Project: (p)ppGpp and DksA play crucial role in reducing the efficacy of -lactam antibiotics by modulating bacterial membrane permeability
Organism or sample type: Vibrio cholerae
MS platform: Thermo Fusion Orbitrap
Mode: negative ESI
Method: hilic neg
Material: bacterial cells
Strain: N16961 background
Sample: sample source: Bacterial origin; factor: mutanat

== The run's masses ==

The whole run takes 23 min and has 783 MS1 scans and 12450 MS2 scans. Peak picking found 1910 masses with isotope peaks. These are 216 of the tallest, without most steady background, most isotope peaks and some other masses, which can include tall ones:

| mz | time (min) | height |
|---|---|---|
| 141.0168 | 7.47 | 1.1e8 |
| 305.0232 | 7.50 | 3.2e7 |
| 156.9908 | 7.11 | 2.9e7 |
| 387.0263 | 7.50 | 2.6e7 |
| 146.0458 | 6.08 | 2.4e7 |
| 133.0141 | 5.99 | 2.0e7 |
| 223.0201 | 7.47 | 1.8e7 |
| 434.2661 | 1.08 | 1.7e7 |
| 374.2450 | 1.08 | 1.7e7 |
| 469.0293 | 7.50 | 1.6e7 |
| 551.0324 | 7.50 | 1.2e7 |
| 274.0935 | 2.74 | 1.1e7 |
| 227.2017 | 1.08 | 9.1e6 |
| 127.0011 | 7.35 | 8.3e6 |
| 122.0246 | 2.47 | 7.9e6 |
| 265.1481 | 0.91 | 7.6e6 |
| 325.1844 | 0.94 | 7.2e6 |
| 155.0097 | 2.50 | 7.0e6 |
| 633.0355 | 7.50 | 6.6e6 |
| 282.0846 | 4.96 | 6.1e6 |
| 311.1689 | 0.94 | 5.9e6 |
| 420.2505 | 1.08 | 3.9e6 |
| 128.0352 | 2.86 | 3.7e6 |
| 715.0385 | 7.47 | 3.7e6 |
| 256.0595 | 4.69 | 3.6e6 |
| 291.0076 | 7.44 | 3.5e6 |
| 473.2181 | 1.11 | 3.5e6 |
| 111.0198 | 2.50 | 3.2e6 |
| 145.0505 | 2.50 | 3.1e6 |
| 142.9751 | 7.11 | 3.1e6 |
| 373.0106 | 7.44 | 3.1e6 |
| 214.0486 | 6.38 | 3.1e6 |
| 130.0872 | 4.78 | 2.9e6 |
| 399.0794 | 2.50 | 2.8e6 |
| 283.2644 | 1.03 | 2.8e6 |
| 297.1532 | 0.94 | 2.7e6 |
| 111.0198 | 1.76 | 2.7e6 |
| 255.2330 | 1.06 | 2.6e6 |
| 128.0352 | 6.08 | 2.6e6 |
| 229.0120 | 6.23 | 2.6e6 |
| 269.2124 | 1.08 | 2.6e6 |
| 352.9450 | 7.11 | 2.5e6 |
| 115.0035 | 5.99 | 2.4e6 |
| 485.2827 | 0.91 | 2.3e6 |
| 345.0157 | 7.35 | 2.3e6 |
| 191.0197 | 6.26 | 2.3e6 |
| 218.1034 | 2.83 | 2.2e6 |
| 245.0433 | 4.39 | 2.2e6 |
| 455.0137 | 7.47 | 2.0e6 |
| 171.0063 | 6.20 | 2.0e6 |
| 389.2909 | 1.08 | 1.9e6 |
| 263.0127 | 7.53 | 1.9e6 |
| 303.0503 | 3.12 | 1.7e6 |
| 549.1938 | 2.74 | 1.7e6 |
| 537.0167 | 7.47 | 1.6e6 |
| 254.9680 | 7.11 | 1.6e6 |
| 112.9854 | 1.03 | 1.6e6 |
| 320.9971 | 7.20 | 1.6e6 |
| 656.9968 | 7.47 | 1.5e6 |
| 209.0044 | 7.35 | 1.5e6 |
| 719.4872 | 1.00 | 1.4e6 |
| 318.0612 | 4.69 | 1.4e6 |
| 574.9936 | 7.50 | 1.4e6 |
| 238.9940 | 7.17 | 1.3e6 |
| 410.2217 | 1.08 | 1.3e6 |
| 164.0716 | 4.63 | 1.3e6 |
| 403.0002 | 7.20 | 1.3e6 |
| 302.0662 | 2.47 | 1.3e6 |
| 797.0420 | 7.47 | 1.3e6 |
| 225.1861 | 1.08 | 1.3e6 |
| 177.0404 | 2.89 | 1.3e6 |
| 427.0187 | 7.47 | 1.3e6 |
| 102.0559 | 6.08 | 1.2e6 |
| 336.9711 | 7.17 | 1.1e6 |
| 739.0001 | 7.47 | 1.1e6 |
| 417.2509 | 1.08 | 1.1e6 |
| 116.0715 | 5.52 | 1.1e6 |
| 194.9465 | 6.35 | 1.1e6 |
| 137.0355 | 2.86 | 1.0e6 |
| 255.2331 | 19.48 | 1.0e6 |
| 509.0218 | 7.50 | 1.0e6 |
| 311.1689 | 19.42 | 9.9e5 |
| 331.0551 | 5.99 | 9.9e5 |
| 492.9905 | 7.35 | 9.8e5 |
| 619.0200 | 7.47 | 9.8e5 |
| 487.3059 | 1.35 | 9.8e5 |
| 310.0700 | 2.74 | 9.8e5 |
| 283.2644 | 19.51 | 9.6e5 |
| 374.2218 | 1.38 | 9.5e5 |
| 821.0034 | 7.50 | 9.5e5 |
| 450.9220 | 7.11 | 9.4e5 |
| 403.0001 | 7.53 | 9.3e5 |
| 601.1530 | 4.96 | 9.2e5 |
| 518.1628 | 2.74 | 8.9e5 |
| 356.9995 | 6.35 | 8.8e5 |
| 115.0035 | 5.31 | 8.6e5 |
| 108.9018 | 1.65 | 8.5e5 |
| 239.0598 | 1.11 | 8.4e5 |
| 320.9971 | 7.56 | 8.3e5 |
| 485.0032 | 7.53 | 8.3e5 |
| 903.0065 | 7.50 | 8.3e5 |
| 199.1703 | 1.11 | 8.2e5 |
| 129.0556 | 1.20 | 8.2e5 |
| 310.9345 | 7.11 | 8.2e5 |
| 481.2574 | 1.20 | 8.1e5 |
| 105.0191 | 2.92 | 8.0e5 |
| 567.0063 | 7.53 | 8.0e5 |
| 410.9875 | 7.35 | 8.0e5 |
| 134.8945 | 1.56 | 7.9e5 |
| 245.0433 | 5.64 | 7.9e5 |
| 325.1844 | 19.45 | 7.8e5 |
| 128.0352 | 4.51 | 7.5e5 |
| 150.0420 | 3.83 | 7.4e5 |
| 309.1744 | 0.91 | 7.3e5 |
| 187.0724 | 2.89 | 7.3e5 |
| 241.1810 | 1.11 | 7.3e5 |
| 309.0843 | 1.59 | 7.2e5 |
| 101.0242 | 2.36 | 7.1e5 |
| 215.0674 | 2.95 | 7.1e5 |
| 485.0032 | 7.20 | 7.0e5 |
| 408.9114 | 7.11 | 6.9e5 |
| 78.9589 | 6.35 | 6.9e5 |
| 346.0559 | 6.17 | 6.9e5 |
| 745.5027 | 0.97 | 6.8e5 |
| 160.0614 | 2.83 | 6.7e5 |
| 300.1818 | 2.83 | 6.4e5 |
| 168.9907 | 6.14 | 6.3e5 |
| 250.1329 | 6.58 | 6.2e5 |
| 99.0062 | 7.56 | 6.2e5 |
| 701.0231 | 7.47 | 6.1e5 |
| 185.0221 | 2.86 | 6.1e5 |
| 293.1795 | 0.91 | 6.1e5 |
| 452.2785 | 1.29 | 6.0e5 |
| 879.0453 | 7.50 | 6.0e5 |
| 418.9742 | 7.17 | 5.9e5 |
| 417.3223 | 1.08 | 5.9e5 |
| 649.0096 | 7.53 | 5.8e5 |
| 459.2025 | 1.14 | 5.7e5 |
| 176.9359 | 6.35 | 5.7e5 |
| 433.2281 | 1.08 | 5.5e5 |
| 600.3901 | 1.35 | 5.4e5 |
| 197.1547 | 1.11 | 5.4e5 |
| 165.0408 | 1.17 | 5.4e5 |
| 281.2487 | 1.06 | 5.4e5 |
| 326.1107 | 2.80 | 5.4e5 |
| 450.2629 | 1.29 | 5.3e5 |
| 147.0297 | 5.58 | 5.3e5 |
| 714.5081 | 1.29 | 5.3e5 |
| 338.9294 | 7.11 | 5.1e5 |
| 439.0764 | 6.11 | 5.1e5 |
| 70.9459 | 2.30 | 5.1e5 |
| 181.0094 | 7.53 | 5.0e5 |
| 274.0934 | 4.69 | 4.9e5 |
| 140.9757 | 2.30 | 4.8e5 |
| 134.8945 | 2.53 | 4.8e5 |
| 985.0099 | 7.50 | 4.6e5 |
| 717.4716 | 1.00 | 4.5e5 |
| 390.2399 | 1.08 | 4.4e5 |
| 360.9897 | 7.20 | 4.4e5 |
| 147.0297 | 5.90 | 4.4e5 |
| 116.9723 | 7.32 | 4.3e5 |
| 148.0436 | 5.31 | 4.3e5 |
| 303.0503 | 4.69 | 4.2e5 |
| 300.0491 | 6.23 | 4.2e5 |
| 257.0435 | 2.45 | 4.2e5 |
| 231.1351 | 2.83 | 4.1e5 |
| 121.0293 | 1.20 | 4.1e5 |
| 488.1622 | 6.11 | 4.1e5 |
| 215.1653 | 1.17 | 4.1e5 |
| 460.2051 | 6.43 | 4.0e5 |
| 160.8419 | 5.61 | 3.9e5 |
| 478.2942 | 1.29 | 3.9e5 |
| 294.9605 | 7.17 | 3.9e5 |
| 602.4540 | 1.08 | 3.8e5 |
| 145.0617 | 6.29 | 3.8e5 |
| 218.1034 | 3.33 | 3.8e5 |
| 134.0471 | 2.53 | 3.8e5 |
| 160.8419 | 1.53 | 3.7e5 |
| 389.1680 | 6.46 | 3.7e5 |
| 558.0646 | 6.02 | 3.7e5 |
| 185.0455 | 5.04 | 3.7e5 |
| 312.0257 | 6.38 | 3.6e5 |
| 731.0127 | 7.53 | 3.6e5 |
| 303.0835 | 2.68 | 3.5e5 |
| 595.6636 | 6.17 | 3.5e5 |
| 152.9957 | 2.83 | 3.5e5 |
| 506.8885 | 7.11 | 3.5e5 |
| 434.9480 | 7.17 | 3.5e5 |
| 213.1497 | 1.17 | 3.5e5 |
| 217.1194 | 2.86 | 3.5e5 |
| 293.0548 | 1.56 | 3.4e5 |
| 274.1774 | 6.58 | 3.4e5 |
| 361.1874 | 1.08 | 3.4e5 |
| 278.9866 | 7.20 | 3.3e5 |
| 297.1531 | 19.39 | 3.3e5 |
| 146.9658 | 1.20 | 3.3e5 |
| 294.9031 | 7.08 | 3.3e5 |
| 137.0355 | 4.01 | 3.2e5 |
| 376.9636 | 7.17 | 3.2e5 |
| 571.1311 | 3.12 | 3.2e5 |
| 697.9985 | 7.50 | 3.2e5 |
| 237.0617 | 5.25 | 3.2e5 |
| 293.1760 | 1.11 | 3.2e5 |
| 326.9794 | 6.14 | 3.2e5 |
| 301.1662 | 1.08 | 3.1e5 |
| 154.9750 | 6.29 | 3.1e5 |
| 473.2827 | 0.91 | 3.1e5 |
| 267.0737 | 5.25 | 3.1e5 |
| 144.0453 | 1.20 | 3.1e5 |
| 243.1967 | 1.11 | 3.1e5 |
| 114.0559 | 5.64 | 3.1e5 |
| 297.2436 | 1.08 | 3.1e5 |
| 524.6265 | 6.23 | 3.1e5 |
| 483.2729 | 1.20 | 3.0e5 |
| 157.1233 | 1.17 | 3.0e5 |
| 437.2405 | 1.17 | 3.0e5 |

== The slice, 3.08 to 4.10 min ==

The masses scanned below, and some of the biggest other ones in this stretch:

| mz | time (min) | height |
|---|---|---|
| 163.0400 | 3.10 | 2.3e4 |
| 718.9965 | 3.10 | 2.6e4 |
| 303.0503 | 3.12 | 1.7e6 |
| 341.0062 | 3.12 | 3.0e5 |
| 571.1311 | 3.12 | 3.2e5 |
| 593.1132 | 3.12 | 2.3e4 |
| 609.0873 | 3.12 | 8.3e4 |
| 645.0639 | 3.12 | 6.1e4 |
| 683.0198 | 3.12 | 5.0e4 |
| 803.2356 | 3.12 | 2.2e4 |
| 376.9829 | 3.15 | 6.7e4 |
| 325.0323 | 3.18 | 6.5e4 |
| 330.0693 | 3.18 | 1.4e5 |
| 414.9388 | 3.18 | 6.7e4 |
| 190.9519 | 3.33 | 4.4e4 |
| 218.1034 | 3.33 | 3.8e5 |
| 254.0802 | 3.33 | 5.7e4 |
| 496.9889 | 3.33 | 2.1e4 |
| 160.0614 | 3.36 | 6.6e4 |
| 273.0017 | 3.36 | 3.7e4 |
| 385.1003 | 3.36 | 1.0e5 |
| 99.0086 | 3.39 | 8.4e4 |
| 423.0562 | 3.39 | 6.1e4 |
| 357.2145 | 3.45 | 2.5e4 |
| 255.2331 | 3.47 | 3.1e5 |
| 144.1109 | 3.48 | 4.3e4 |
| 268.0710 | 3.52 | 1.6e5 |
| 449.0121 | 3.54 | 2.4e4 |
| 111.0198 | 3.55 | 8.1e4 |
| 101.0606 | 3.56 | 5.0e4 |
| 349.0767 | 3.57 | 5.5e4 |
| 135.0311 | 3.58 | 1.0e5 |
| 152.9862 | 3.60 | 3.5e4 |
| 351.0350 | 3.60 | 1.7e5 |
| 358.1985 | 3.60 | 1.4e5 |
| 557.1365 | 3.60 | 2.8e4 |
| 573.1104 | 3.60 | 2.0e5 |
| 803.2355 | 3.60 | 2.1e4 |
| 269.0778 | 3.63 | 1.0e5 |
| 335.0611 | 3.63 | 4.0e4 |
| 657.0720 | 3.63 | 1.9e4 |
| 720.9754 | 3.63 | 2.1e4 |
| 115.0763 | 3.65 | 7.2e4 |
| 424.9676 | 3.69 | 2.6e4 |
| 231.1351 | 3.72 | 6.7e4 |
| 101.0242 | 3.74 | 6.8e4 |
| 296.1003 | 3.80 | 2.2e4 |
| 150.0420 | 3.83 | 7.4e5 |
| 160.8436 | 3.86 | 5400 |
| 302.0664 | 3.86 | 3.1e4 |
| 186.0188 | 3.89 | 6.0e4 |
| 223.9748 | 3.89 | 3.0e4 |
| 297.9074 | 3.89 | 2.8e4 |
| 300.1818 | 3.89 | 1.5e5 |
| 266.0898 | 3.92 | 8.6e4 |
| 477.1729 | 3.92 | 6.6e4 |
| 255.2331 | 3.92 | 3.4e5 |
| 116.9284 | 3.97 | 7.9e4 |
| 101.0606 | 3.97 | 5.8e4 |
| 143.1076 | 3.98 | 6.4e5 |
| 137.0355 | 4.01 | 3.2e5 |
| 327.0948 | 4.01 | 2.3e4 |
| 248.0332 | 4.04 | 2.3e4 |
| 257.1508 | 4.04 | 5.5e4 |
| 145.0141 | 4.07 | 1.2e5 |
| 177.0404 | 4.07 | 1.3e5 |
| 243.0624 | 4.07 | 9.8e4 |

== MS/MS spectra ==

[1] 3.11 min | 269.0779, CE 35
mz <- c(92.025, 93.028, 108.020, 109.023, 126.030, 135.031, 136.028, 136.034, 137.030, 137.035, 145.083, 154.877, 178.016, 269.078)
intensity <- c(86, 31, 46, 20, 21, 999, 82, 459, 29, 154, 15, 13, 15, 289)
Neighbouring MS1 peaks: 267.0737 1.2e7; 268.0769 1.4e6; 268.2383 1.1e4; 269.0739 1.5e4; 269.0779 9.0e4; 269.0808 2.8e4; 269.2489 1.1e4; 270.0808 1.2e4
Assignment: Formula: undetermined. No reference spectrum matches.

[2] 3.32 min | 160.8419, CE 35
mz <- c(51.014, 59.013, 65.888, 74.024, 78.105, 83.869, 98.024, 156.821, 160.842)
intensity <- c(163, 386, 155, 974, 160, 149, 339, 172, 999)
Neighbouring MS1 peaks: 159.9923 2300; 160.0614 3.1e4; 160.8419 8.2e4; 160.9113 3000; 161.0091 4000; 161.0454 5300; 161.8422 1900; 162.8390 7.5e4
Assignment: Formula: undetermined. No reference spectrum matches.

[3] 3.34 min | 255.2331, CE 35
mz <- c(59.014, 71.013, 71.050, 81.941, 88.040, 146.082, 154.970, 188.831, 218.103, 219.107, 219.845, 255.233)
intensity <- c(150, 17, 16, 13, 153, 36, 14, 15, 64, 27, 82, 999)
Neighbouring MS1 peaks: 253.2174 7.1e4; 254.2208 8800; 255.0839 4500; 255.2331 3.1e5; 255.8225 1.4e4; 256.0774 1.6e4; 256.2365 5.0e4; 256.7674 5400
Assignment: Likely formula C16H32O2 ([M-H]-, ion C16H31O2-).

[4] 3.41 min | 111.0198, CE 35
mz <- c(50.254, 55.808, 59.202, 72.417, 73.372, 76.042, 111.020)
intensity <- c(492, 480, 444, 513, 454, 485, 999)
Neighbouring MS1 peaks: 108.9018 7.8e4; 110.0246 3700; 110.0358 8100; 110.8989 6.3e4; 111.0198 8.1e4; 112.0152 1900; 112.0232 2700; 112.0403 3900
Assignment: Ion formula probably C4H3N2O2-. A better scan would help confirm this. Much of the strong signal is not assigned to this ion.

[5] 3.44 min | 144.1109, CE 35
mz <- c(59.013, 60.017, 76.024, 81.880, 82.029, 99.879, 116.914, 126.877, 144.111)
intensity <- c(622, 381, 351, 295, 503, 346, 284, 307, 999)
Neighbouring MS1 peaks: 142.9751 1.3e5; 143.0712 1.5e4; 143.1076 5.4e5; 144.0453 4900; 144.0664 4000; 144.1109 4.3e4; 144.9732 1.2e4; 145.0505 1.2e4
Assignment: The ion is C8H15O2-. The selected precursor is its M+1 isotope peak.

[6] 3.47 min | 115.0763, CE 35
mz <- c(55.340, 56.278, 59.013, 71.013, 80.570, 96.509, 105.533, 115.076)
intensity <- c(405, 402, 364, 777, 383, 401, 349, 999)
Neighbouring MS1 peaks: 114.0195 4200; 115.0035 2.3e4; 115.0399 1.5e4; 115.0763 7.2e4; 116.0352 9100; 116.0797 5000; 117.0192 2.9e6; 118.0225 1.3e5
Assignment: Likely formula C6H12O2 ([M-H]-, ion C6H11O2-).

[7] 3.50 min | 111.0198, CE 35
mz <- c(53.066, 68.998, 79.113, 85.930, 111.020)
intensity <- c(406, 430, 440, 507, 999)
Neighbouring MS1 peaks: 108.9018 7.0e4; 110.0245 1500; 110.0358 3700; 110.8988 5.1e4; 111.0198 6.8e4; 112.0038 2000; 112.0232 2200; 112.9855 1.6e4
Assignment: Ion formula probably C4H3N2O2-. Possibly formed in the source.

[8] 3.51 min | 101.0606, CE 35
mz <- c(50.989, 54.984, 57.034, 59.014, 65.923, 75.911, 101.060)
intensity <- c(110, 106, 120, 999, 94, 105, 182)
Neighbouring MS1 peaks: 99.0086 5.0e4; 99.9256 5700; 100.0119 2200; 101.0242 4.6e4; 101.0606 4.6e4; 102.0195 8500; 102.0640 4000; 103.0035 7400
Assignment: Likely formula C5H10O2 ([M-H]-, ion C5H9O2-). Confidence 0.95.
Peaks:
  101.060: precursor
  59.014: C2H3O2-
  57.034: C3H5O-

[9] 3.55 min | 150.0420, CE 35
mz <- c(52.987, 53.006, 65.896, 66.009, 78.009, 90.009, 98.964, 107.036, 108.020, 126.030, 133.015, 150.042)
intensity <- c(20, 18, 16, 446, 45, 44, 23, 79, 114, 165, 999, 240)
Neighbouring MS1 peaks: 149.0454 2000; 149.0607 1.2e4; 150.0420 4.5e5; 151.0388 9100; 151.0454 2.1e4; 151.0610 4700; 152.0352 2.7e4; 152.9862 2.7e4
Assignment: C5H5N5O, seen as [M-H]-. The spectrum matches guanine, O=c1[nH]c(N)nc2nc[nH]c12 (MSI level 2). Belongs to Organoheterocyclic compounds / Imidazopyrimidines.
Peaks:
  150.042: precursor
  108.020: C4H2N3O-
  107.036: C4H3N4-
  90.009: C4N3-
  78.009: C3N3-

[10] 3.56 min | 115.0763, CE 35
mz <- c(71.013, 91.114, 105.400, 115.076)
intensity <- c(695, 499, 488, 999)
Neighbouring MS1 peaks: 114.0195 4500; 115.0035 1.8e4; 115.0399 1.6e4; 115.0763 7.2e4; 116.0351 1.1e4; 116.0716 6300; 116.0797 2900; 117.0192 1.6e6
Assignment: Ion formula probably C6H11O2-. A better scan would help confirm this.

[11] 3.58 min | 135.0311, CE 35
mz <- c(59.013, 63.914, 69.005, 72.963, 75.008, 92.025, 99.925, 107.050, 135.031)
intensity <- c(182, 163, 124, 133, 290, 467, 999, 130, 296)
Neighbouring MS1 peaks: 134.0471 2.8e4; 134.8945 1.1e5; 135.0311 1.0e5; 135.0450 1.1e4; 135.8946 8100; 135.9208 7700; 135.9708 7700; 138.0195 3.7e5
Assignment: Ion formula probably C5H3N4O-. A better scan would help confirm this. The spectrum may be mixed.

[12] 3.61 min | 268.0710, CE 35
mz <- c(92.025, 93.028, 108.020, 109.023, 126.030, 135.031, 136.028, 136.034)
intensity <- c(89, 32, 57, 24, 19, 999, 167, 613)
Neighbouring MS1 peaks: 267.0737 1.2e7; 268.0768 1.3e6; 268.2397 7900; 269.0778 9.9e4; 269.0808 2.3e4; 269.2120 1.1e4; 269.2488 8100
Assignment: Formula: undetermined. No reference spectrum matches. The spectrum may be mixed.

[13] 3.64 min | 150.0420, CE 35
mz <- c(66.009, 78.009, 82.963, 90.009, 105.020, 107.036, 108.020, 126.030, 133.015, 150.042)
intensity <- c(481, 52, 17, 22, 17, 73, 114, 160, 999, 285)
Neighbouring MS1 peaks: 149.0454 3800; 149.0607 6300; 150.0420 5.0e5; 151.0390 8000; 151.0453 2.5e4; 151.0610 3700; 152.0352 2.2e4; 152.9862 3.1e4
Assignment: [M-H]-, C5H5N5O, Nc1nc2nc[nH]c2c(=O)[nH]1, guanine [level 2].
Peaks:
  150.042: precursor
  108.020: C4H2N3O-
  107.036: C4H3N4-
  105.020: C4HN4-
  90.009: C4N3-
  78.009: C3N3-

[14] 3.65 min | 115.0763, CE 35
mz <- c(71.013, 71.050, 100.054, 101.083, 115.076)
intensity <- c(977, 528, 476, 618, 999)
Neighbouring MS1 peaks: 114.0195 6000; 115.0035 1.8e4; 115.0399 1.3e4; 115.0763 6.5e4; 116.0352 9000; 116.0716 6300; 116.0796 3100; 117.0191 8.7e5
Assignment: The ion is C6H11O2-. Confidence 0.96.
Peaks:
  115.076: precursor
  71.050: C4H7O-
  71.013: C3H3O2-

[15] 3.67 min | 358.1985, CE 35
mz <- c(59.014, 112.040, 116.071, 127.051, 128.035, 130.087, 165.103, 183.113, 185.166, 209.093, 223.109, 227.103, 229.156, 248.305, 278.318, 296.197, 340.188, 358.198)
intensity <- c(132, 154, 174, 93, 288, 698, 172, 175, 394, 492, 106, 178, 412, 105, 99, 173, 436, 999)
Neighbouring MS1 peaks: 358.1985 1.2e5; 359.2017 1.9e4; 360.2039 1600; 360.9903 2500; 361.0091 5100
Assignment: Likely formula C16H29N3O6 ([M-H]-, ion C16H28N3O6-). Confidence 0.98. Likely class: Carboxylic acids and derivatives.
Peaks:
  358.198: precursor
  296.197: C15H26N3O3-
  229.156: C11H21N2O3-
  227.103: C10H15N2O4-
  209.093: C10H13N2O3-
  185.166: C10H21N2O-
  183.113: C9H15N2O2-
  165.103: C9H13N2O-
  130.087: C6H12NO2-
  128.035: C5H6NO3-
  127.051: C5H7N2O2-
  116.071: C5H10NO2-
  112.040: C5H6NO2-
  59.014: C2H3O2-
Structure candidates for C16H29N3O6 [M-H]-, most likely first:
  Glu-Val-Ile, CCC(C)C(NC(=O)C(NC(=O)C(N)CCC(=O)O)C(C)C)C(=O)O (10%)
  Glu-Val-Leu, CC(C)CC(NC(=O)C(NC(=O)C(N)CCC(=O)O)C(C)C)C(=O)O (10%)
  something else (80%)

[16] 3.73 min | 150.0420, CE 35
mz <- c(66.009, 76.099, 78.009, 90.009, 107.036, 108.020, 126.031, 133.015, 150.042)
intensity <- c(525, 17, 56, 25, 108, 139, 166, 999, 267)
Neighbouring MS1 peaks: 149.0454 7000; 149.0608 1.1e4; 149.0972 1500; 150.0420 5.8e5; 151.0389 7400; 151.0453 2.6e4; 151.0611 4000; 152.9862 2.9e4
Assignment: Putatively guanine (C5H5N5O, [M-H]-): Nc1nc2nc[nH]c2c(=O)[nH]1. Compound class: Organoheterocyclic compounds / Imidazopyrimidines.
Peaks:
  150.042: precursor
  108.020: C4H2N3O-
  107.036: C4H3N4-
  90.009: C4N3-
  78.009: C3N3-

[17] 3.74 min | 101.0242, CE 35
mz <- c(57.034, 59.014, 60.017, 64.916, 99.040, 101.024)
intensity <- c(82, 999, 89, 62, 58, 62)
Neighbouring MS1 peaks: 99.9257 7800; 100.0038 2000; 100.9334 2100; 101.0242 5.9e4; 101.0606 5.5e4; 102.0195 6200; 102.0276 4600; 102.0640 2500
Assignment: The ion is C4H5O3-. Confidence 0.97.
Peaks:
  101.024: precursor
  59.014: C2H3O2-
  57.034: C3H5O-

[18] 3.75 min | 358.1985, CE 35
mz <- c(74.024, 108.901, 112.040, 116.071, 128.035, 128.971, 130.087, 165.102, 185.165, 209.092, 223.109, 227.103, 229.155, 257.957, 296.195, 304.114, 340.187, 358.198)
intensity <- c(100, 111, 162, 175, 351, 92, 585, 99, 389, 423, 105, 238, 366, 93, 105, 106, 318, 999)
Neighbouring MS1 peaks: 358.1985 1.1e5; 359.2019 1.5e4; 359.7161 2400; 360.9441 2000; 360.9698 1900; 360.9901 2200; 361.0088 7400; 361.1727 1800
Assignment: Likely formula C16H29N3O6 ([M-H]-, ion C16H28N3O6-). Confidence 0.98. Likely class: Carboxylic acids and derivatives.
Peaks:
  358.198: precursor
  340.187: C16H26N3O5-
  229.155: C11H21N2O3-
  227.103: C10H15N2O4-
  223.109: C11H15N2O3-
  209.092: C10H13N2O3-
  185.165: C10H21N2O-
  165.102: C9H13N2O-
  130.087: C6H12NO2-
  128.035: C5H6NO3-
  116.071: C5H10NO2-
  112.040: C5H6NO2-
  74.024: C2H4NO2-
Structure candidates for C16H29N3O6 [M-H]-, most likely first:
  Glu-Val-Ile, CCC(C)C(NC(=O)C(NC(=O)C(N)CCC(=O)O)C(C)C)C(=O)O (10%)
  Glu-Val-Leu, CC(C)CC(NC(=O)C(NC(=O)C(N)CCC(=O)O)C(C)C)C(=O)O (10%)
  something else (80%)

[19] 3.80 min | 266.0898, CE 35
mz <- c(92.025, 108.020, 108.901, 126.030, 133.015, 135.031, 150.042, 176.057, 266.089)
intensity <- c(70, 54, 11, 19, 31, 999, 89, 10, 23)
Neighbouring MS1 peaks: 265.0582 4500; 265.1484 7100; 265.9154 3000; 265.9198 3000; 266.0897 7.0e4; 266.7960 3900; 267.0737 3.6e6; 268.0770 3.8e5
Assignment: Likely formula C10H13N5O4 ([M-H]-, ion C10H12N5O4-). Confidence 1.00. Likely class: Purine nucleosides.
Peaks:
  266.089: precursor
  150.042: C5H4N5O-
  135.031: C5H3N4O-
  108.020: C4H2N3O-
  92.025: C4H2N3-
Structure candidates for C10H13N5O4 [M-H]-, most likely first:
  2'-Deoxyguanosine, N=c1nc(O)c2ncn(C3CC(O)C(CO)O3)c2[nH]1 (8%)
  NC1C(O)C(CO)OC1n1cnc2c(=O)[nH]cnc21 (5%)
  Nc1nc2c(ncn2CC2(CO)OC2CO)c(=O)[nH]1 (4%)
  something else (83%)

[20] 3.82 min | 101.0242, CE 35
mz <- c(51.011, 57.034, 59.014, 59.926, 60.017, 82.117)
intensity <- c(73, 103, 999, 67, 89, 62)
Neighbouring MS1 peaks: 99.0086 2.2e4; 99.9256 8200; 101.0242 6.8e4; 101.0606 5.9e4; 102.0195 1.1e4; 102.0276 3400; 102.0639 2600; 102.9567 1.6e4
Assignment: The ion is C4H5O3-. Confidence 0.97.
Peaks:
  59.014: C2H3O2-
  57.034: C3H5O-

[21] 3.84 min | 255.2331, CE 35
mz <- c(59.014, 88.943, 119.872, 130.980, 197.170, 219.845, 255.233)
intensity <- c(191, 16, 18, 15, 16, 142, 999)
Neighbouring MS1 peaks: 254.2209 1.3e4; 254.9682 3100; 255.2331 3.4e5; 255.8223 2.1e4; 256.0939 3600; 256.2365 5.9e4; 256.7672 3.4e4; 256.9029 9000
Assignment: The ion is C16H31O2-. Confidence 0.92.
Peaks:
  255.233: precursor
  59.014: C2H3O2-
Structure candidates for C16H32O2 [M-H]-, most likely first:
  tetradecan-2-yl acetate, CCCCCCCCCCCCC(C)OC(C)=O (8%)
  Tetradecyl acetate, CCCCCCCCCCCCCCOC(C)=O (5%)
  tetradecan-6-yl acetate, CCCCCCCCC(CCCCC)OC(C)=O (4%)
  tetradecan-7-yl acetate, CCCCCCCC(CCCCCC)OC(C)=O (4%)
  something else (79%)

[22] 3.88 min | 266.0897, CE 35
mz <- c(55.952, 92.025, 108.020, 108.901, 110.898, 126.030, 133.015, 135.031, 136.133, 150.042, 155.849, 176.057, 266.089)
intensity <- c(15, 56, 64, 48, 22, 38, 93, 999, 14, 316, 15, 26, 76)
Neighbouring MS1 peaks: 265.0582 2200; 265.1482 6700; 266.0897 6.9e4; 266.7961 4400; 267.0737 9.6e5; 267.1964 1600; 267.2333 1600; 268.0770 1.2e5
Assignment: Likely formula C10H13N5O4 ([M-H]-, ion C10H12N5O4-). Confidence 1.00.
Peaks:
  266.089: precursor
  150.042: C5H4N5O-
  135.031: C5H3N4O-
  108.020: C4H2N3O-
  92.025: C4H2N3-
Structure candidates for C10H13N5O4 [M-H]-, most likely first:
  2'-Deoxyguanosine, N=c1nc(O)c2ncn(C3CC(O)C(CO)O3)c2[nH]1 (8%)
  NC1C(O)C(CO)OC1n1cnc2c(=O)[nH]cnc21 (5%)
  Nc1nc2c(ncn2CC2(CO)OC2CO)c(=O)[nH]1 (4%)
  something else (83%)

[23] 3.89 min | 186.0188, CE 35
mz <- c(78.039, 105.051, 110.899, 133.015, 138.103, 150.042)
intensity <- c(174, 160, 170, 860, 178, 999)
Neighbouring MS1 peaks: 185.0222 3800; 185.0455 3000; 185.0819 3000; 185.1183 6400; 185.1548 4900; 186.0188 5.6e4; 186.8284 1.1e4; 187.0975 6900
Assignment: This mass peaks at the same time as that of scan 9, and together they fit one molecule, C5H5N5O, as [M-H]- there and [M+Cl]- here. That would make the ion C5H5ClN5O-.
Peaks:
  150.042: C5H4N5O-
Structure candidates for C5H5N5O [M+Cl]-, most likely first:
  guanine, Nc1nc(O)c2[nH]cnc2n1 (35%)
  something else (65%)

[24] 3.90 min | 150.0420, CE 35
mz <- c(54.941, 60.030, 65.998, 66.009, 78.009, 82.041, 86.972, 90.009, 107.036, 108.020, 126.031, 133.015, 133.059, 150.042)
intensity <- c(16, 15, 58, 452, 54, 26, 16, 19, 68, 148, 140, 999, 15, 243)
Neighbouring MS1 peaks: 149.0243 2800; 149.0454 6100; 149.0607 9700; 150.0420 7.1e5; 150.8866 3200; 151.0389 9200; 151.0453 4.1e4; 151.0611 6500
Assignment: [M-H]- of guanine (C5H5N5O); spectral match. Nc1nc2nc[nH]c2c(=O)[nH]1 No standard was run, so an isomer is possible.
Peaks:
  150.042: precursor
  108.020: C4H2N3O-
  107.036: C4H3N4-
  90.009: C4N3-
  82.041: C3H4N3-
  78.009: C3N3-

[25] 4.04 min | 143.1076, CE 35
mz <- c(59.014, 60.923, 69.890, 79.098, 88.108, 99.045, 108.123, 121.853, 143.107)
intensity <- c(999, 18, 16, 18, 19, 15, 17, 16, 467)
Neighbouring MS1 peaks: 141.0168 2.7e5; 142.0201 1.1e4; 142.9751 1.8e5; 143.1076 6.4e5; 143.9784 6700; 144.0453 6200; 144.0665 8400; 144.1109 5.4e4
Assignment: The ion is C8H15O2-. A better scan would help confirm this. Confidence 0.98.
Peaks:
  143.107: precursor
  59.014: C2H3O2-
Structure candidates for C8H16O2 [M-H]-, most likely first:
  Hexyl acetate, CCCCCCOC(C)=O (22%)
  something else (78%)

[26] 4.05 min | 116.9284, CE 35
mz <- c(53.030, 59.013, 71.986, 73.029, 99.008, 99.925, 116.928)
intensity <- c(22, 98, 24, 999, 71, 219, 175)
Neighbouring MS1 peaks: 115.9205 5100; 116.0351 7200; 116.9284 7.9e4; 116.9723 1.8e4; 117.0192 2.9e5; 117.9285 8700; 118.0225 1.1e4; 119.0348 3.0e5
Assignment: Formula: undetermined. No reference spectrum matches. The spectrum may be mixed.

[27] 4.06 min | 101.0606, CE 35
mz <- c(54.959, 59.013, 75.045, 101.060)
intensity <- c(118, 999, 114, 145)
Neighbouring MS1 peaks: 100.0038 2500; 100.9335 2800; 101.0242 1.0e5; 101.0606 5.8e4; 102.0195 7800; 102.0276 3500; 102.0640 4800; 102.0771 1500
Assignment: The ion is C5H9O2-. A better scan would help confirm this. Confidence 0.98. The spectrum may be mixed.
Peaks:
  101.060: precursor
  75.045: C3H7O2-
  59.013: C2H3O2-

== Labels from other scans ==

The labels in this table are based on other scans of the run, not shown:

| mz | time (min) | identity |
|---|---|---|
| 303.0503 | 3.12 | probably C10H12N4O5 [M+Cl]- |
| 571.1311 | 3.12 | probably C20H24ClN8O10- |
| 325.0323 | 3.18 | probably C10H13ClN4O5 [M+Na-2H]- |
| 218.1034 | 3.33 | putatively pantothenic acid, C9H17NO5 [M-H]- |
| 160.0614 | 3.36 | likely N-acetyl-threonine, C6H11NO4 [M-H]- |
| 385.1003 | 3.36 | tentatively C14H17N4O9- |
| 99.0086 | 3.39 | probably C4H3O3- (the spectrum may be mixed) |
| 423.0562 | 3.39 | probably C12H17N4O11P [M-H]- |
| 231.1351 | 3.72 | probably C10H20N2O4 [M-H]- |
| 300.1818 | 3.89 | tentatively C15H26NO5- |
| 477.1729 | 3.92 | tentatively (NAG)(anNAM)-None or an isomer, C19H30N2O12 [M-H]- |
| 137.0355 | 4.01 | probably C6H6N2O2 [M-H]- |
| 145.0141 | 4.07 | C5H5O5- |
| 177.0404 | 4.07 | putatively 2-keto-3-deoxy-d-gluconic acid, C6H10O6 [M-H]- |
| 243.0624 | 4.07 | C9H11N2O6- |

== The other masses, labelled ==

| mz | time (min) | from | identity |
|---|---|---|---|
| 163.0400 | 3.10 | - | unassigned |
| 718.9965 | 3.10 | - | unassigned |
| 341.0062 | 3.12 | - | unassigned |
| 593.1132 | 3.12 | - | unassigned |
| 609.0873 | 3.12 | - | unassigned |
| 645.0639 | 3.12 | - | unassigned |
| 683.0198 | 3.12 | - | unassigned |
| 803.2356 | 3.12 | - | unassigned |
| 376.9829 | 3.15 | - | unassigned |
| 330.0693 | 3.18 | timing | probably [M+NO3]- of the molecule that gives 303.0503 (C10H12N4O5) |
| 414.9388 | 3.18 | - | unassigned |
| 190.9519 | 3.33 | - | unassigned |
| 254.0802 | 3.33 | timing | probably [M+Cl]- of the molecule that gives 218.1034 (putatively pantothenic acid) |
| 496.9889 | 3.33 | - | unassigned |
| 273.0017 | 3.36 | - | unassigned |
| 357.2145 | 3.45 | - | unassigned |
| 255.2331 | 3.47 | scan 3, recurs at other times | probably C16H32O2 [M-H]- (perhaps background, or a peak's tail) |
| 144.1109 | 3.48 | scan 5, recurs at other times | perhaps an isotope peak of C8H15O2- (perhaps background, or a peak's tail) |
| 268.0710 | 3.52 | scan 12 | unassigned |
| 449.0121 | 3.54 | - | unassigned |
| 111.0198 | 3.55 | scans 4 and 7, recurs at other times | tentatively C4H3N2O2- (the spectrum may be mixed) (perhaps background, or a peak's tail) |
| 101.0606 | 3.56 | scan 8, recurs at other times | probably C5H10O2 [M-H]- (perhaps background, or a peak's tail) |
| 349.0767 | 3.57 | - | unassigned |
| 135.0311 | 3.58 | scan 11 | tentatively C5H3N4O- (the spectrum may be mixed) |
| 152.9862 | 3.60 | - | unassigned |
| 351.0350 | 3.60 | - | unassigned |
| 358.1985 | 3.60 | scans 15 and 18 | probably C16H29N3O6 [M-H]- |
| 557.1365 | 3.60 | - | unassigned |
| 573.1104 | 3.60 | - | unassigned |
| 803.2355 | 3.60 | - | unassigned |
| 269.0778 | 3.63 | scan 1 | unassigned |
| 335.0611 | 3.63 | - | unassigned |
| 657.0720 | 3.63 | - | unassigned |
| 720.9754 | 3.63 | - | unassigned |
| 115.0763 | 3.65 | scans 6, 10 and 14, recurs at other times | probably C6H12O2 [M-H]- (perhaps background, or a peak's tail) |
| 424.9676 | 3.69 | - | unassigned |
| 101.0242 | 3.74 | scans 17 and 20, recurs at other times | C4H5O3- (perhaps background, or a peak's tail) |
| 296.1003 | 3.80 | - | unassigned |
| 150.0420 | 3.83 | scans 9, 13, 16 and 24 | putatively guanine, C5H5N5O [M-H]- |
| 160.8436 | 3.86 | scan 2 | unassigned |
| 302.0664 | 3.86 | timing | probably [M+Cl]- of the molecule that gives 266.0898 (C10H13N5O4) |
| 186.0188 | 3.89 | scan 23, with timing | probably [M+Cl]- of the molecule that gives 150.0420 (putatively guanine) |
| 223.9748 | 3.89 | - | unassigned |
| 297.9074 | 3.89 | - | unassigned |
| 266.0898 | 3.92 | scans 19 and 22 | probably C10H13N5O4 [M-H]- |
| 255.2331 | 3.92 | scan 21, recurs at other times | C16H31O2- (perhaps background, or a peak's tail) |
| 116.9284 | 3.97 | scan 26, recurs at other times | unassigned (perhaps background, or a peak's tail) |
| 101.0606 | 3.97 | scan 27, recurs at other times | probably C5H9O2- (the spectrum may be mixed) (perhaps background, or a peak's tail) |
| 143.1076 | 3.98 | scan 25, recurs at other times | probably C8H15O2- (perhaps background, or a peak's tail) |
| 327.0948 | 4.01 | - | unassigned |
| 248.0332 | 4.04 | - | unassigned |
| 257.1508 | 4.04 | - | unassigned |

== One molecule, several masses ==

- At 3.12 min, 2 masses probably come from one molecule, C10H12N4O5: 303.0503 [M+Cl]- and 330.0693 [M+NO3]-.
- At 3.33 min, 2 masses probably come from one molecule, putatively pantothenic acid (C9H17NO5): 218.1034 [M-H]- and 254.0802 [M+Cl]-.
- At 3.83 min, 2 masses probably come from one molecule, putatively guanine (C5H5N5O): 150.0420 [M-H]- and 186.0188 [M+Cl]-.
- At 3.92 min, 2 masses probably come from one molecule, C10H13N5O4: 266.0898 [M-H]- and 302.0664 [M+Cl]-.